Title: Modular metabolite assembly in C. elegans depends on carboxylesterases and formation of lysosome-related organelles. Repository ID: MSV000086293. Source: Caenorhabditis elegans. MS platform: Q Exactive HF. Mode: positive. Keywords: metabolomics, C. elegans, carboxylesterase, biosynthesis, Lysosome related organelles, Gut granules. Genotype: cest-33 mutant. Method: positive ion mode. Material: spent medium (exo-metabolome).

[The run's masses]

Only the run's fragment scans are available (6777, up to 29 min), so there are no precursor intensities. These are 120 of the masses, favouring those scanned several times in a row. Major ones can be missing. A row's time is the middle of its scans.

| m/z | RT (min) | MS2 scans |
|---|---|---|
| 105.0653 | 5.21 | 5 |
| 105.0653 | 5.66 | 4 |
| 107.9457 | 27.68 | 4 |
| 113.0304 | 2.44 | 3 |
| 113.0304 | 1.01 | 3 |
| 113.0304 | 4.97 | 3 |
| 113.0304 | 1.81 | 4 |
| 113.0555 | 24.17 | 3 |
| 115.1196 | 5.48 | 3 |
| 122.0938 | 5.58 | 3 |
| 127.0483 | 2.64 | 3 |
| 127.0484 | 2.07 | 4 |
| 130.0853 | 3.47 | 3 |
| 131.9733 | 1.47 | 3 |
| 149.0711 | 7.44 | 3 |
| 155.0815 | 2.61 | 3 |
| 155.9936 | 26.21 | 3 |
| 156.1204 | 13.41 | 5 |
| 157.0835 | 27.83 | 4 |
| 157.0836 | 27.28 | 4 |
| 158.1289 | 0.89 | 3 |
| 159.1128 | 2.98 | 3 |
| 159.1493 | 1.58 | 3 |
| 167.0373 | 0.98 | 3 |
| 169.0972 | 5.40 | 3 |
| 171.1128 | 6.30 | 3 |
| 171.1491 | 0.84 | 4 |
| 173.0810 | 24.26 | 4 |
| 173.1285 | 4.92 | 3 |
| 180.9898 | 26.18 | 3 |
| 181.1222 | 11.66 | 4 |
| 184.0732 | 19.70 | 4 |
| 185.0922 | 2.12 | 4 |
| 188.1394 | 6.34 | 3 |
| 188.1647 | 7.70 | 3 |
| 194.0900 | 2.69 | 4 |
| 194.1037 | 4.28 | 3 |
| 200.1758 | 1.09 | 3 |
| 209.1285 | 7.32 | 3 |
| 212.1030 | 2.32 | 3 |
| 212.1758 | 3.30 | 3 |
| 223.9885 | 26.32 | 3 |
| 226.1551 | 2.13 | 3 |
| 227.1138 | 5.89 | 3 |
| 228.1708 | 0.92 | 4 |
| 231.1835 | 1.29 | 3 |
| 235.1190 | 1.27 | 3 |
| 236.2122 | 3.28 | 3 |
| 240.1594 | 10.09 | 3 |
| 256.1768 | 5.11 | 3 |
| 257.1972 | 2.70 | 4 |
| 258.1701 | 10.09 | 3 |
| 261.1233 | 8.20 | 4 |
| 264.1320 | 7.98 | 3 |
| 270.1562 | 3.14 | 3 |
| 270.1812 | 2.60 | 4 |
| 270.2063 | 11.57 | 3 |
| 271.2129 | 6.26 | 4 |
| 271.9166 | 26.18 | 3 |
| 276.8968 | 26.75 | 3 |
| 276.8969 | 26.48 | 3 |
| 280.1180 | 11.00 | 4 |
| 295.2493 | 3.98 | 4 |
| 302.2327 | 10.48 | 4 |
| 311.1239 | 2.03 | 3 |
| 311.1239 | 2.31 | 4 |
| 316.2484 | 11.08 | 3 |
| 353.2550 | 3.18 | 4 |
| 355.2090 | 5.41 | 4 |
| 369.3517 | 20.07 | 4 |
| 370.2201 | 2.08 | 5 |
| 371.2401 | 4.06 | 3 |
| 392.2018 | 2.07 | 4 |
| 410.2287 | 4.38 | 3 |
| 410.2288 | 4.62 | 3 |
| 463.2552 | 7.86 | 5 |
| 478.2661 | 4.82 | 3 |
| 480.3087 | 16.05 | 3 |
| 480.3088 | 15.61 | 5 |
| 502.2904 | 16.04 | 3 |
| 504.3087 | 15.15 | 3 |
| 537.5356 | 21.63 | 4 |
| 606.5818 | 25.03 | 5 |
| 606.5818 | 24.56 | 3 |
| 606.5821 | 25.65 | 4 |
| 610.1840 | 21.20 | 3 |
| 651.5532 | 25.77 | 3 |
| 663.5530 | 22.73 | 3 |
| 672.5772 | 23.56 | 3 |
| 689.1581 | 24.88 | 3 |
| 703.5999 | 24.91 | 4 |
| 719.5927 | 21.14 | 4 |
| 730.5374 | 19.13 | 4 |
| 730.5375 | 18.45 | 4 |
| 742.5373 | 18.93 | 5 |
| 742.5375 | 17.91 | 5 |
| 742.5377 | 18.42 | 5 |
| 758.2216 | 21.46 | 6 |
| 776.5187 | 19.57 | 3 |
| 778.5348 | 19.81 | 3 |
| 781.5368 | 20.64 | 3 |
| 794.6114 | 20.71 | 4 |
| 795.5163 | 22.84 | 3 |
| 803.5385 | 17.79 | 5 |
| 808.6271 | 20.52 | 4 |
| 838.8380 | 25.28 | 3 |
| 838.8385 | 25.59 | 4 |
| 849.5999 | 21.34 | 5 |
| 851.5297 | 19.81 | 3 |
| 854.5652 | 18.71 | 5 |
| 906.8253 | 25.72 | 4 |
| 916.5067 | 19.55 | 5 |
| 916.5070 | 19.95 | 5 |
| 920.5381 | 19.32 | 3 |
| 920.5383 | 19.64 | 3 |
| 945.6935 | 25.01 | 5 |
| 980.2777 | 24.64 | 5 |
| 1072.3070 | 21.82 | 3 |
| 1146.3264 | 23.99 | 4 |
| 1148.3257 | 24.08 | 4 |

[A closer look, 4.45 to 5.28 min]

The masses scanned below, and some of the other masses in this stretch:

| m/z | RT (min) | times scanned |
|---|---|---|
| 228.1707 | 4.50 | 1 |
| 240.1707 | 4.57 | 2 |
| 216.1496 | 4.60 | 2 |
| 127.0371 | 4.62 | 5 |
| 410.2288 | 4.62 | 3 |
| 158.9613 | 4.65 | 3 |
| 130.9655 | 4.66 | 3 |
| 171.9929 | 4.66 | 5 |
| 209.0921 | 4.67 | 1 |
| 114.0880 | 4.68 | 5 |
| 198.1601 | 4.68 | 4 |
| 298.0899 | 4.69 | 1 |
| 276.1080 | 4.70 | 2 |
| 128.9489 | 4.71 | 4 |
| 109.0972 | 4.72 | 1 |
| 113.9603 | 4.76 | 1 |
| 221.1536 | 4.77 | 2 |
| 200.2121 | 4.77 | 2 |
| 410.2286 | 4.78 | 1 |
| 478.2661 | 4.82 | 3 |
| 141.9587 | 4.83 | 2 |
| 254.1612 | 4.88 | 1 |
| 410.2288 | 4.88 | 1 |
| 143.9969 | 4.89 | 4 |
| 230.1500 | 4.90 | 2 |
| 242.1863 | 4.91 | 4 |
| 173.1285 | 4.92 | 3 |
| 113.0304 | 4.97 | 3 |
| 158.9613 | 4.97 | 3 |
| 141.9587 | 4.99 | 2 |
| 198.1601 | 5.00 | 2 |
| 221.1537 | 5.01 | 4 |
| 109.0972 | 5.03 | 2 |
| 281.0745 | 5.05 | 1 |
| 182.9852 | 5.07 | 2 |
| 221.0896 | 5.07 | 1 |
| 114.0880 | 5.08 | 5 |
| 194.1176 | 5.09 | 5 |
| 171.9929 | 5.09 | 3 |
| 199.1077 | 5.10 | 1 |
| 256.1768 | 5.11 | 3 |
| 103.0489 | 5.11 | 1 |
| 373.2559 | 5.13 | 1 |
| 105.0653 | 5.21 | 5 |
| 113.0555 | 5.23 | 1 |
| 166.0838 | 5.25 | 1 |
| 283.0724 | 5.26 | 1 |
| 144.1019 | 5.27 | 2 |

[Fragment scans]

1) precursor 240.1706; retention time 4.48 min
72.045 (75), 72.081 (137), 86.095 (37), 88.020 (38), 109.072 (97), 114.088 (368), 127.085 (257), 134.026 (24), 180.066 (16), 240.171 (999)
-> Ion formula C12H22N3O2+; adduct and structure open. Another ion of the same compound would help confirm this.

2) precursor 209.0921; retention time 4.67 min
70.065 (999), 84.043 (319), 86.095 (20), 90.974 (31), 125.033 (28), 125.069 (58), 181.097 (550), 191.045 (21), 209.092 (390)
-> Ion formula C10H13N2O3+; adduct and structure open. Likely class: Carboxylic acids and derivatives.
Annotated peaks:
- 70.065 C4H8N+
- 84.043 C4H6NO+
- 181.097 C9H13N2O2+
- 209.092 C10H13N2O3+ (precursor)
Candidates, with the chance of each:
- 0.21 1,7-diazatricyclo[7.3.0.03,7]dodecane-2,6,8-trione, O=C1C2CCC(=O)N2C(=O)C2CCCN12 as [M+H]+
- 0.10 Cyclo(Pro-Glu), O=C(O)CCC1NC(=O)C2CCCN2C1=O as [M+H-H2O]+
- 0.06 PyroGlu-Pro, O=C1CCC(C(=O)N2CCCC2C(=O)O)N1 as [M+H-H2O]+
- 0.63 other

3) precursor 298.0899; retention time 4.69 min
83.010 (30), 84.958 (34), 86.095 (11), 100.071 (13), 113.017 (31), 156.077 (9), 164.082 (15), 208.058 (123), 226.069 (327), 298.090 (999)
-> Likely formula C11H17NO7 ([M+Na]+, ion C11H17NNaO7+).
Annotated peaks:
- 83.010 C2H4NaO2+
- 208.058 C8H11NNaO4+
- 226.069 C8H13NNaO5+
- 298.090 C11H17NNaO7+ (precursor)
Candidates for C11H17NO7 [M+Na]+, with the chance of each:
- 0.35 CC(O)=NC1C2OCC(O2)C(O)C1OC(C)C(=O)O
- 0.05 CC(=O)NC1C2COC(O2)C(O)C1OC(C)C(=O)O
- 0.60 other

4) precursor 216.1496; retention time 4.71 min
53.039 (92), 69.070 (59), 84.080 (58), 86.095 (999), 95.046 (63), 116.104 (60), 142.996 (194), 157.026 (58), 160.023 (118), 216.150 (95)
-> Ion formula probably C13H18N3+. Another ion of the same compound would help confirm this.
Annotated peaks:
- 53.039 C4H5+
- 69.070 C5H9+
- 84.080 C5H10N+
- 86.095 C5H12N+
- 216.150 C13H18N3+ (precursor)

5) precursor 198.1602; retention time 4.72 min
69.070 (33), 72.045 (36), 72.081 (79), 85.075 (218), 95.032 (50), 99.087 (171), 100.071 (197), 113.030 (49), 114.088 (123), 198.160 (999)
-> Ion formula probably C10H20N3O+. The call may need more than this one scan.

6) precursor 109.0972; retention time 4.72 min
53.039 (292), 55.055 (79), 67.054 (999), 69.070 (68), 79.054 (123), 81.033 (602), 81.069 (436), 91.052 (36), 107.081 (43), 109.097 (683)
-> No confident formula. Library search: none.

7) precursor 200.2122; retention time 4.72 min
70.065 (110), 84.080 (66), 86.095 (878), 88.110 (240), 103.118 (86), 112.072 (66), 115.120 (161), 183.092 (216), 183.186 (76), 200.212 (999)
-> Fragments with one fitting formula: 70.065 C4H8N+. No confident formula. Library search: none.

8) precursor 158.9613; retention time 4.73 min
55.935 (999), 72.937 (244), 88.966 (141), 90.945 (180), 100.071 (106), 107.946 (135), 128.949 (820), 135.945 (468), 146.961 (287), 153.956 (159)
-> Likely salt cluster ion.

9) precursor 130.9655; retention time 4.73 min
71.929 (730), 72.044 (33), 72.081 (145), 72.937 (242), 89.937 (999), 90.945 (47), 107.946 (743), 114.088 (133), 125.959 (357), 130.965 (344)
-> Likely inorganic or metal-containing ion.

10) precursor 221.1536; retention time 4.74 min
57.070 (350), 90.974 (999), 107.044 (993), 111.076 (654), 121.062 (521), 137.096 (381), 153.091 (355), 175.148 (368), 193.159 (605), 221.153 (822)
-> Likely formula C14H20O2 ([M+H]+, ion C14H21O2+). Some main peaks are unassigned, so the spectrum may be mixed.

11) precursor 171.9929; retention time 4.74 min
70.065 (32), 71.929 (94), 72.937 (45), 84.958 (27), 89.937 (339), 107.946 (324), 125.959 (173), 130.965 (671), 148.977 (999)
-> Likely inorganic or metal-containing ion.

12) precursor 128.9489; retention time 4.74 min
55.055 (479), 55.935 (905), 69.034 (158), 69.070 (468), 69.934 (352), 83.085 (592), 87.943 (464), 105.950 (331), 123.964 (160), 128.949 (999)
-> No confident formula. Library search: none.

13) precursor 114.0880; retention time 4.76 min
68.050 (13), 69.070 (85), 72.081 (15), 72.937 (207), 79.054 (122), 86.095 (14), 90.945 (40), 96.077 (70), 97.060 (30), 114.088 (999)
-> Mass differences fit NH3 to 97.060, H2O to 96.077. No confident formula. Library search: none.

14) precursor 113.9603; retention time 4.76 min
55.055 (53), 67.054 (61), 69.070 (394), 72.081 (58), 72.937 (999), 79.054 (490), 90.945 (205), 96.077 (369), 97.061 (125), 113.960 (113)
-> No confident formula. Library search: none.

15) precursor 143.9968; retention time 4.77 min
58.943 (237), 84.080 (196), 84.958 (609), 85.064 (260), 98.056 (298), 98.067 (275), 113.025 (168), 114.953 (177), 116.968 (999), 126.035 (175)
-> No confident formula. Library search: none.

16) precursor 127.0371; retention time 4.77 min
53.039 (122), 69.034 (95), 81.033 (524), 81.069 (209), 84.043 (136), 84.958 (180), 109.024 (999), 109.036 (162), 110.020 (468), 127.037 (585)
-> Fragments with one fitting formula: 81.033 C5H5O+. No confident formula. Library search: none.

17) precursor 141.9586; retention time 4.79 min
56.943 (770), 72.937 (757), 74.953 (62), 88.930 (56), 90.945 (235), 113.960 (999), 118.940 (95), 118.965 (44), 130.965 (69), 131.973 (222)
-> Likely inorganic or metal-containing ion.

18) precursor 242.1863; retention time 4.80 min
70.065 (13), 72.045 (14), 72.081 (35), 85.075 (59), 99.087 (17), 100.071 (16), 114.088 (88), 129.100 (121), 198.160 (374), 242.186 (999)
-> Ion formula probably C12H24N3O2+. This scan alone may not settle the call.
Annotated peaks:
- 72.081 C4H10N+
- 85.075 C4H9N2+
- 198.160 C10H20N3O+
- 242.186 C12H24N3O2+ (precursor)

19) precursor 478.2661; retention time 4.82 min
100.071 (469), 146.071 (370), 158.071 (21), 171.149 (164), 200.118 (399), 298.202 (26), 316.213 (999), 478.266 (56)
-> Mass differences fit C6H10O5 to 316.213. Fragments with one fitting formula: 171.149 C9H19N2O+, 146.071 C8H8N3+. No confident formula. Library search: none.

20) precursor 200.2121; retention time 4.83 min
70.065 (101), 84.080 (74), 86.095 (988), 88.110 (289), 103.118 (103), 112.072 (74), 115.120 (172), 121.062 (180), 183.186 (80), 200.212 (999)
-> Fragments with one fitting formula: 70.065 C4H8N+. No confident formula. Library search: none.

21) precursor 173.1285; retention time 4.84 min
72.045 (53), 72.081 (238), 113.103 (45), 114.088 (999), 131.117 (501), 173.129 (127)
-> Ion formula C8H17N2O2+; adduct and structure open. This scan alone may not settle the call. Some main peaks are unassigned, so the spectrum may be mixed.

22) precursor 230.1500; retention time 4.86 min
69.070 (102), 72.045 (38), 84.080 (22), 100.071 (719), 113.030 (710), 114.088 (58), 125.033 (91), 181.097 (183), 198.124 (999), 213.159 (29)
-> Ion formula probably C10H20N3O3+. Another ion of the same compound would help confirm this.

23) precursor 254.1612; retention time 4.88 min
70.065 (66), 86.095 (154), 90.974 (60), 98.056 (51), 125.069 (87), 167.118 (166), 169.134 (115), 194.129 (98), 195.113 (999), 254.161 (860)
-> Likely formula C11H19N5O2 ([M+H]+, ion C11H20N5O2+). Likely class: Carboxylic acids and derivatives.
Annotated peaks:
- 70.065 C4H8N+
- 86.095 C5H12N+
- 167.118 C9H15N2O+
- 169.134 C9H17N2O+
- 194.129 C10H16N3O+
- 195.113 C10H15N2O2+
- 254.161 C11H20N5O2+ (precursor)
Candidates for C11H19N5O2 [M+H]+, with the chance of each:
- 0.42 Verpacamide A, NC(N)=NCCCC1NC(=O)C2CCCN2C1=O
- 0.58 other

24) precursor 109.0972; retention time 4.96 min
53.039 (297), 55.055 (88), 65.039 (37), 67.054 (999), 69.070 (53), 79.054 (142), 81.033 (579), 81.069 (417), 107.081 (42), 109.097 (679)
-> No confident formula. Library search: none.

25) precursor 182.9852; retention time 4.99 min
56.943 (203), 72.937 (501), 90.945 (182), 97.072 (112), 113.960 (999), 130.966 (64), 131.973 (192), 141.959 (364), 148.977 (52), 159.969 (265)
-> Likely inorganic or metal-containing ion.

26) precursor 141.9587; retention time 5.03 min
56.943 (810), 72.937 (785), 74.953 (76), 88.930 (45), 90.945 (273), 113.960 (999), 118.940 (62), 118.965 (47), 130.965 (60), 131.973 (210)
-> Likely inorganic or metal-containing ion.

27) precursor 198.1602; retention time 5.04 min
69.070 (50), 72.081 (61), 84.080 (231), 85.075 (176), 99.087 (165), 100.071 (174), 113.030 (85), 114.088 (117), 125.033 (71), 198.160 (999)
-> Ion formula C10H20N3O+; adduct and structure open. Another ion of the same compound would help confirm this.

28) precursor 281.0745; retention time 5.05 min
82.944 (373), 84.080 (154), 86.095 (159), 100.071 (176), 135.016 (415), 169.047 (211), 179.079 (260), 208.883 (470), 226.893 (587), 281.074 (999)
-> Ion formula probably C10H14N2NaO6+. Another ion of the same compound would help confirm this.

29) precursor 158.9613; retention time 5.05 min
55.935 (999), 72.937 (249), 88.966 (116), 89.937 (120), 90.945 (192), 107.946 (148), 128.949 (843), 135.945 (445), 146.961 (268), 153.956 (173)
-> Likely salt cluster ion.

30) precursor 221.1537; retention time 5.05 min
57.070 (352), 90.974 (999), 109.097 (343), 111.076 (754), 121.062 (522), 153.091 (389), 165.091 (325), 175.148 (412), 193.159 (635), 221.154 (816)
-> Likely formula C14H20O2 ([M+H]+, ion C14H21O2+).
Annotated peaks:
- 57.070 C4H9+
- 153.091 C9H13O2+
- 165.091 C10H13O2+
- 175.148 C13H19+
- 193.159 C13H21O+
- 221.154 C14H21O2+ (precursor)
Candidates for C14H20O2 [M+H]+, with the chance of each:
- 0.22 2,6-Di-tert-butyl-1,4-benzoquinone, CC(C)(C)C1=CC(=O)C=C(C(C)(C)C)C1=O
- 0.07 3,5-Di-tert-butyl-o-benzoquinone, CC(C)(C)C1=CC(=O)C(=O)C(C(C)(C)C)=C1
- 0.05 CC(C)(C)C1=CC(=O)C(C(C)(C)C)=CC1=O
- 0.66 other

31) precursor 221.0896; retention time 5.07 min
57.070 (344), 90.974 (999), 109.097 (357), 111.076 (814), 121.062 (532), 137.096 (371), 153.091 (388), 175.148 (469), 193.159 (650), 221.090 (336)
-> Ion formula probably C9H14N2NaO3+. Another ion of the same compound would help confirm this.

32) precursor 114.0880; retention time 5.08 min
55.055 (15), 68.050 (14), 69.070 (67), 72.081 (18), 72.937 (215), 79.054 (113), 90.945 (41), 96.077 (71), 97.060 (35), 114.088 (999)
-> Mass differences fit NH3 to 97.060, H2O to 96.077. No confident formula. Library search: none.

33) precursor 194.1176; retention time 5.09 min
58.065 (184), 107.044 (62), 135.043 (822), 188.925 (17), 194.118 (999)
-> [M]+ of C11H16NO2; best candidate, uncertain: (4-carboxyphenyl)methyl-trimethylazanium, C[N+](C)(C)Cc1ccc(C(=O)O)cc1.
Annotated peaks:
- 58.065 C3H8N+
- 135.043 C8H7O2+
- 194.118 C11H16NO2+ (precursor)
Candidates for C11H16NO2 [M]+, with the chance of each:
- 0.58 (4-carboxyphenyl)methyl-trimethylazanium, C[N+](C)(C)Cc1ccc(C(=O)O)cc1
- 0.06 (3-carboxyphenyl)methyl-trimethylazanium, C[N+](C)(C)Cc1cccc(C(=O)O)c1
- 0.36 other

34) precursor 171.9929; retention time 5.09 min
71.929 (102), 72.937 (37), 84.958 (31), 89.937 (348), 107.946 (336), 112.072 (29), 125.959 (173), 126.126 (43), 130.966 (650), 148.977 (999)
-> Likely inorganic or metal-containing ion.

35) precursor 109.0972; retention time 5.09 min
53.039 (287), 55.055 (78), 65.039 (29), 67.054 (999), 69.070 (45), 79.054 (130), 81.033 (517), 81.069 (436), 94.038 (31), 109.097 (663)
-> No confident formula. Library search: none.

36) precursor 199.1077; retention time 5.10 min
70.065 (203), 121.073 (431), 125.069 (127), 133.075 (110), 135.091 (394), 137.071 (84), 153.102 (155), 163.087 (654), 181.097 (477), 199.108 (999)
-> Likely formula C9H14N2O3 ([M+H]+, ion C9H15N2O3+). Likely class: Diazines.
Annotated peaks:
- 70.065 C4H8N+
- 133.075 C8H9N2+
- 135.091 C8H11N2+
- 137.071 C7H9N2O+
- 153.102 C8H13N2O+
- 163.087 C9H11N2O+
- 181.097 C9H13N2O2+
- 199.108 C9H15N2O3+ (precursor)
Candidates for C9H14N2O3 [M+H]+, with the chance of each:
- 0.14 2-Methyl-3-(2',3',4'-trihydroxybutyl)pyrazine, Cc1nccnc1CC(O)C(O)CO
- 0.14 4-(6-methylpyrazin-2-yl)butane-1,2,3-triol, Cc1cncc(CC(O)C(O)CO)n1
- 0.72 other

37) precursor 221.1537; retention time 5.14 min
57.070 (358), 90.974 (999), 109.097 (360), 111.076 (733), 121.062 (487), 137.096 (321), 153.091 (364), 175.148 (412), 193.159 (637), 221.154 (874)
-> Likely formula C14H20O2 ([M+H]+, ion C14H21O2+).
Annotated peaks:
- 57.070 C4H9+
- 137.096 C9H13O+
- 153.091 C9H13O2+
- 175.148 C13H19+
- 193.159 C13H21O+
- 221.154 C14H21O2+ (precursor)
Candidates for C14H20O2 [M+H]+, with the chance of each:
- 0.22 2,6-Di-tert-butyl-1,4-benzoquinone, CC(C)(C)C1=CC(=O)C=C(C(C)(C)C)C1=O
- 0.07 3,5-Di-tert-butyl-o-benzoquinone, CC(C)(C)C1=CC(=O)C(=O)C(C(C)(C)C)=C1
- 0.05 CC(C)(C)C1=CC(=O)C(C(C)(C)C)=CC1=O
- 0.66 other

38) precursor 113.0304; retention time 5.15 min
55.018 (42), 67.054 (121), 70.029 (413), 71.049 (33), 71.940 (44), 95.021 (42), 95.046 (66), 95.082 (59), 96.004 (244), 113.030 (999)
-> Mass differences fit NH3 to 96.004, H2O to 95.021. Fragments with one fitting formula: 67.054 C5H7+. No confident formula. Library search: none.

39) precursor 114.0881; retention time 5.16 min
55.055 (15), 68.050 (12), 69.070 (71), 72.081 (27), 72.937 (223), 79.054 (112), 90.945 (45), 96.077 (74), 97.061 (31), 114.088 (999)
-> Mass differences fit NH3 to 97.061, H2O to 96.077. No confident formula. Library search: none.

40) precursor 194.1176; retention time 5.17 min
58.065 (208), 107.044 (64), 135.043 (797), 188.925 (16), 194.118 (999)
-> [M]+ of C11H16NO2; best candidate, uncertain: (4-carboxyphenyl)methyl-trimethylazanium, C[N+](C)(C)Cc1ccc(C(=O)O)cc1.
Annotated peaks:
- 58.065 C3H8N+
- 135.043 C8H7O2+
- 194.118 C11H16NO2+ (precursor)
Candidates for C11H16NO2 [M]+, with the chance of each:
- 0.58 (4-carboxyphenyl)methyl-trimethylazanium, C[N+](C)(C)Cc1ccc(C(=O)O)cc1
- 0.06 (3-carboxyphenyl)methyl-trimethylazanium, C[N+](C)(C)Cc1cccc(C(=O)O)c1
- 0.36 other

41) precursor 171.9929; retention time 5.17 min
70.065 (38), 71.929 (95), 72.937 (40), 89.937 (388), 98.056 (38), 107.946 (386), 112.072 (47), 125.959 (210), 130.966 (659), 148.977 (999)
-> Likely inorganic or metal-containing ion.

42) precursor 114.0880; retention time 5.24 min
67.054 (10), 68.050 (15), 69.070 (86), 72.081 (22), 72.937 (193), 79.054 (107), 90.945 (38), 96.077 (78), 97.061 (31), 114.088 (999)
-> Mass differences fit NH3 to 97.061, H2O to 96.077. No confident formula. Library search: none.

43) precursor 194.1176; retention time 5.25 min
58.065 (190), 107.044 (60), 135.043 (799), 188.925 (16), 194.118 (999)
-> [M]+ of C11H16NO2; best candidate, uncertain: (4-carboxyphenyl)methyl-trimethylazanium, C[N+](C)(C)Cc1ccc(C(=O)O)cc1.
Annotated peaks:
- 58.065 C3H8N+
- 135.043 C8H7O2+
- 194.118 C11H16NO2+ (precursor)
Candidates for C11H16NO2 [M]+, with the chance of each:
- 0.58 (4-carboxyphenyl)methyl-trimethylazanium, C[N+](C)(C)Cc1ccc(C(=O)O)cc1
- 0.06 (3-carboxyphenyl)methyl-trimethylazanium, C[N+](C)(C)Cc1cccc(C(=O)O)c1
- 0.36 other

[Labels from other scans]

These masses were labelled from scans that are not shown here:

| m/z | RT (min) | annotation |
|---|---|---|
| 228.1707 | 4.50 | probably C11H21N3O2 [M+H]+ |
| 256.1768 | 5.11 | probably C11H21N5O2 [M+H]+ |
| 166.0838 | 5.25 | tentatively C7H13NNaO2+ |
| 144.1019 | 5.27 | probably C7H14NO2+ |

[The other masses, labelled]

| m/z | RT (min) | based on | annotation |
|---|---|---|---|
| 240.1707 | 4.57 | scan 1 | probably C12H22N3O2+ |
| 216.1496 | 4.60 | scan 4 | tentatively C13H18N3+ |
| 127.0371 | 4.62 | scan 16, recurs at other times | not assigned (perhaps background, or a peak's tail) |
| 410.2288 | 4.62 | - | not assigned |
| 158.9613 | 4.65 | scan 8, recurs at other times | probably a salt cluster ion (perhaps background, or a peak's tail) |
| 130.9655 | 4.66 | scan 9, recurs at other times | probably an inorganic or metal-containing ion (perhaps background, or a peak's tail) |
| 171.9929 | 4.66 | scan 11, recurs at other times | probably an inorganic or metal-containing ion (perhaps background, or a peak's tail) |
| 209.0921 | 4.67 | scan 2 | C10H13N2O3+ |
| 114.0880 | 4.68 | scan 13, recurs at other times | not assigned (perhaps background, or a peak's tail) |
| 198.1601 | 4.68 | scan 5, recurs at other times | tentatively C10H20N3O+ (perhaps background, or a peak's tail) |
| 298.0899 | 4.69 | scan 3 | probably C11H17NO7 [M+Na]+ |
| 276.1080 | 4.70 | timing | probably [M+H]+ of the molecule that gives 298.0899 (C11H17NO7) |
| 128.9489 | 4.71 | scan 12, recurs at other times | not assigned (perhaps background, or a peak's tail) |
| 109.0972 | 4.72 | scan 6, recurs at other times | not assigned (perhaps background, or a peak's tail) |
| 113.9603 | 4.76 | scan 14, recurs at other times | not assigned (perhaps background, or a peak's tail) |
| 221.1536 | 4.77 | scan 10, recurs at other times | probably C14H20O2 [M+H]+ (the spectrum may be mixed) (perhaps background, or a peak's tail) |
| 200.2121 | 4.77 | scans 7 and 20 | not assigned |
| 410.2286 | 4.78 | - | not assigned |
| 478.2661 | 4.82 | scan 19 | not assigned |
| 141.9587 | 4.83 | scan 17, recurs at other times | probably an inorganic or metal-containing ion (perhaps background, or a peak's tail) |
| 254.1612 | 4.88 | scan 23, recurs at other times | probably C11H19N5O2 [M+H]+ (perhaps background, or a peak's tail) |
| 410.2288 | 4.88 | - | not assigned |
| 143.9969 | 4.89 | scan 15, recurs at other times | not assigned (perhaps background, or a peak's tail) |
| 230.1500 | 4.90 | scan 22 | tentatively C10H20N3O3+ |
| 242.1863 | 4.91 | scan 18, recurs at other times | tentatively C12H24N3O2+ (perhaps background, or a peak's tail) |
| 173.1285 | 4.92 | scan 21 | probably C8H17N2O2+ (the spectrum may be mixed) |
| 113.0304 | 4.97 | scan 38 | not assigned |
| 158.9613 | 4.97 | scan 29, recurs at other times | probably a salt cluster ion (perhaps background, or a peak's tail) |
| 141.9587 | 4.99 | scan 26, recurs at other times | probably an inorganic or metal-containing ion (perhaps background, or a peak's tail) |
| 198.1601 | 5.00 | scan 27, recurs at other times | probably C10H20N3O+ (perhaps background, or a peak's tail) |
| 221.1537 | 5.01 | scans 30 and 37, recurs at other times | probably C14H20O2 [M+H]+ (perhaps background, or a peak's tail) |
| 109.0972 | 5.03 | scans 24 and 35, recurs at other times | not assigned (perhaps background, or a peak's tail) |
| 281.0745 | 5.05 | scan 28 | tentatively C10H14N2NaO6+ |
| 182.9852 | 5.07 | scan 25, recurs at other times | probably an inorganic or metal-containing ion (perhaps background, or a peak's tail) |
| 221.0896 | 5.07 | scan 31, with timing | probably [M+Na]+ of the molecule that gives 199.1077 (C9H14N2O3) |
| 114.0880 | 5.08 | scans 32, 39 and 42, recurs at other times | not assigned (perhaps background, or a peak's tail) |
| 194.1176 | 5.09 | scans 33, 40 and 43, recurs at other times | tentatively (4-carboxyphenyl)methyl-trimethylazanium, C11H16NO2 [M]+, usually a lab contaminant (perhaps background, or a peak's tail) |
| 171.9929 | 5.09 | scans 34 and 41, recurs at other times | probably an inorganic or metal-containing ion (perhaps background, or a peak's tail) |
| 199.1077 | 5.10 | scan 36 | probably C9H14N2O3 [M+H]+ |
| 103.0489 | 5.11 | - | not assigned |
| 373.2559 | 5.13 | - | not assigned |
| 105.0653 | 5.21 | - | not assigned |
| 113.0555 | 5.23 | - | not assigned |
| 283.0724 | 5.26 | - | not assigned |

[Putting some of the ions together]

- At 4.69 min, 2 masses probably come from one molecule, C11H17NO7: 298.0899 [M+Na]+ and 276.1080 [M+H]+.
- At 5.10 min, 2 masses probably come from one molecule, C9H14N2O3: 199.1077 [M+H]+ and 221.0896 [M+Na]+.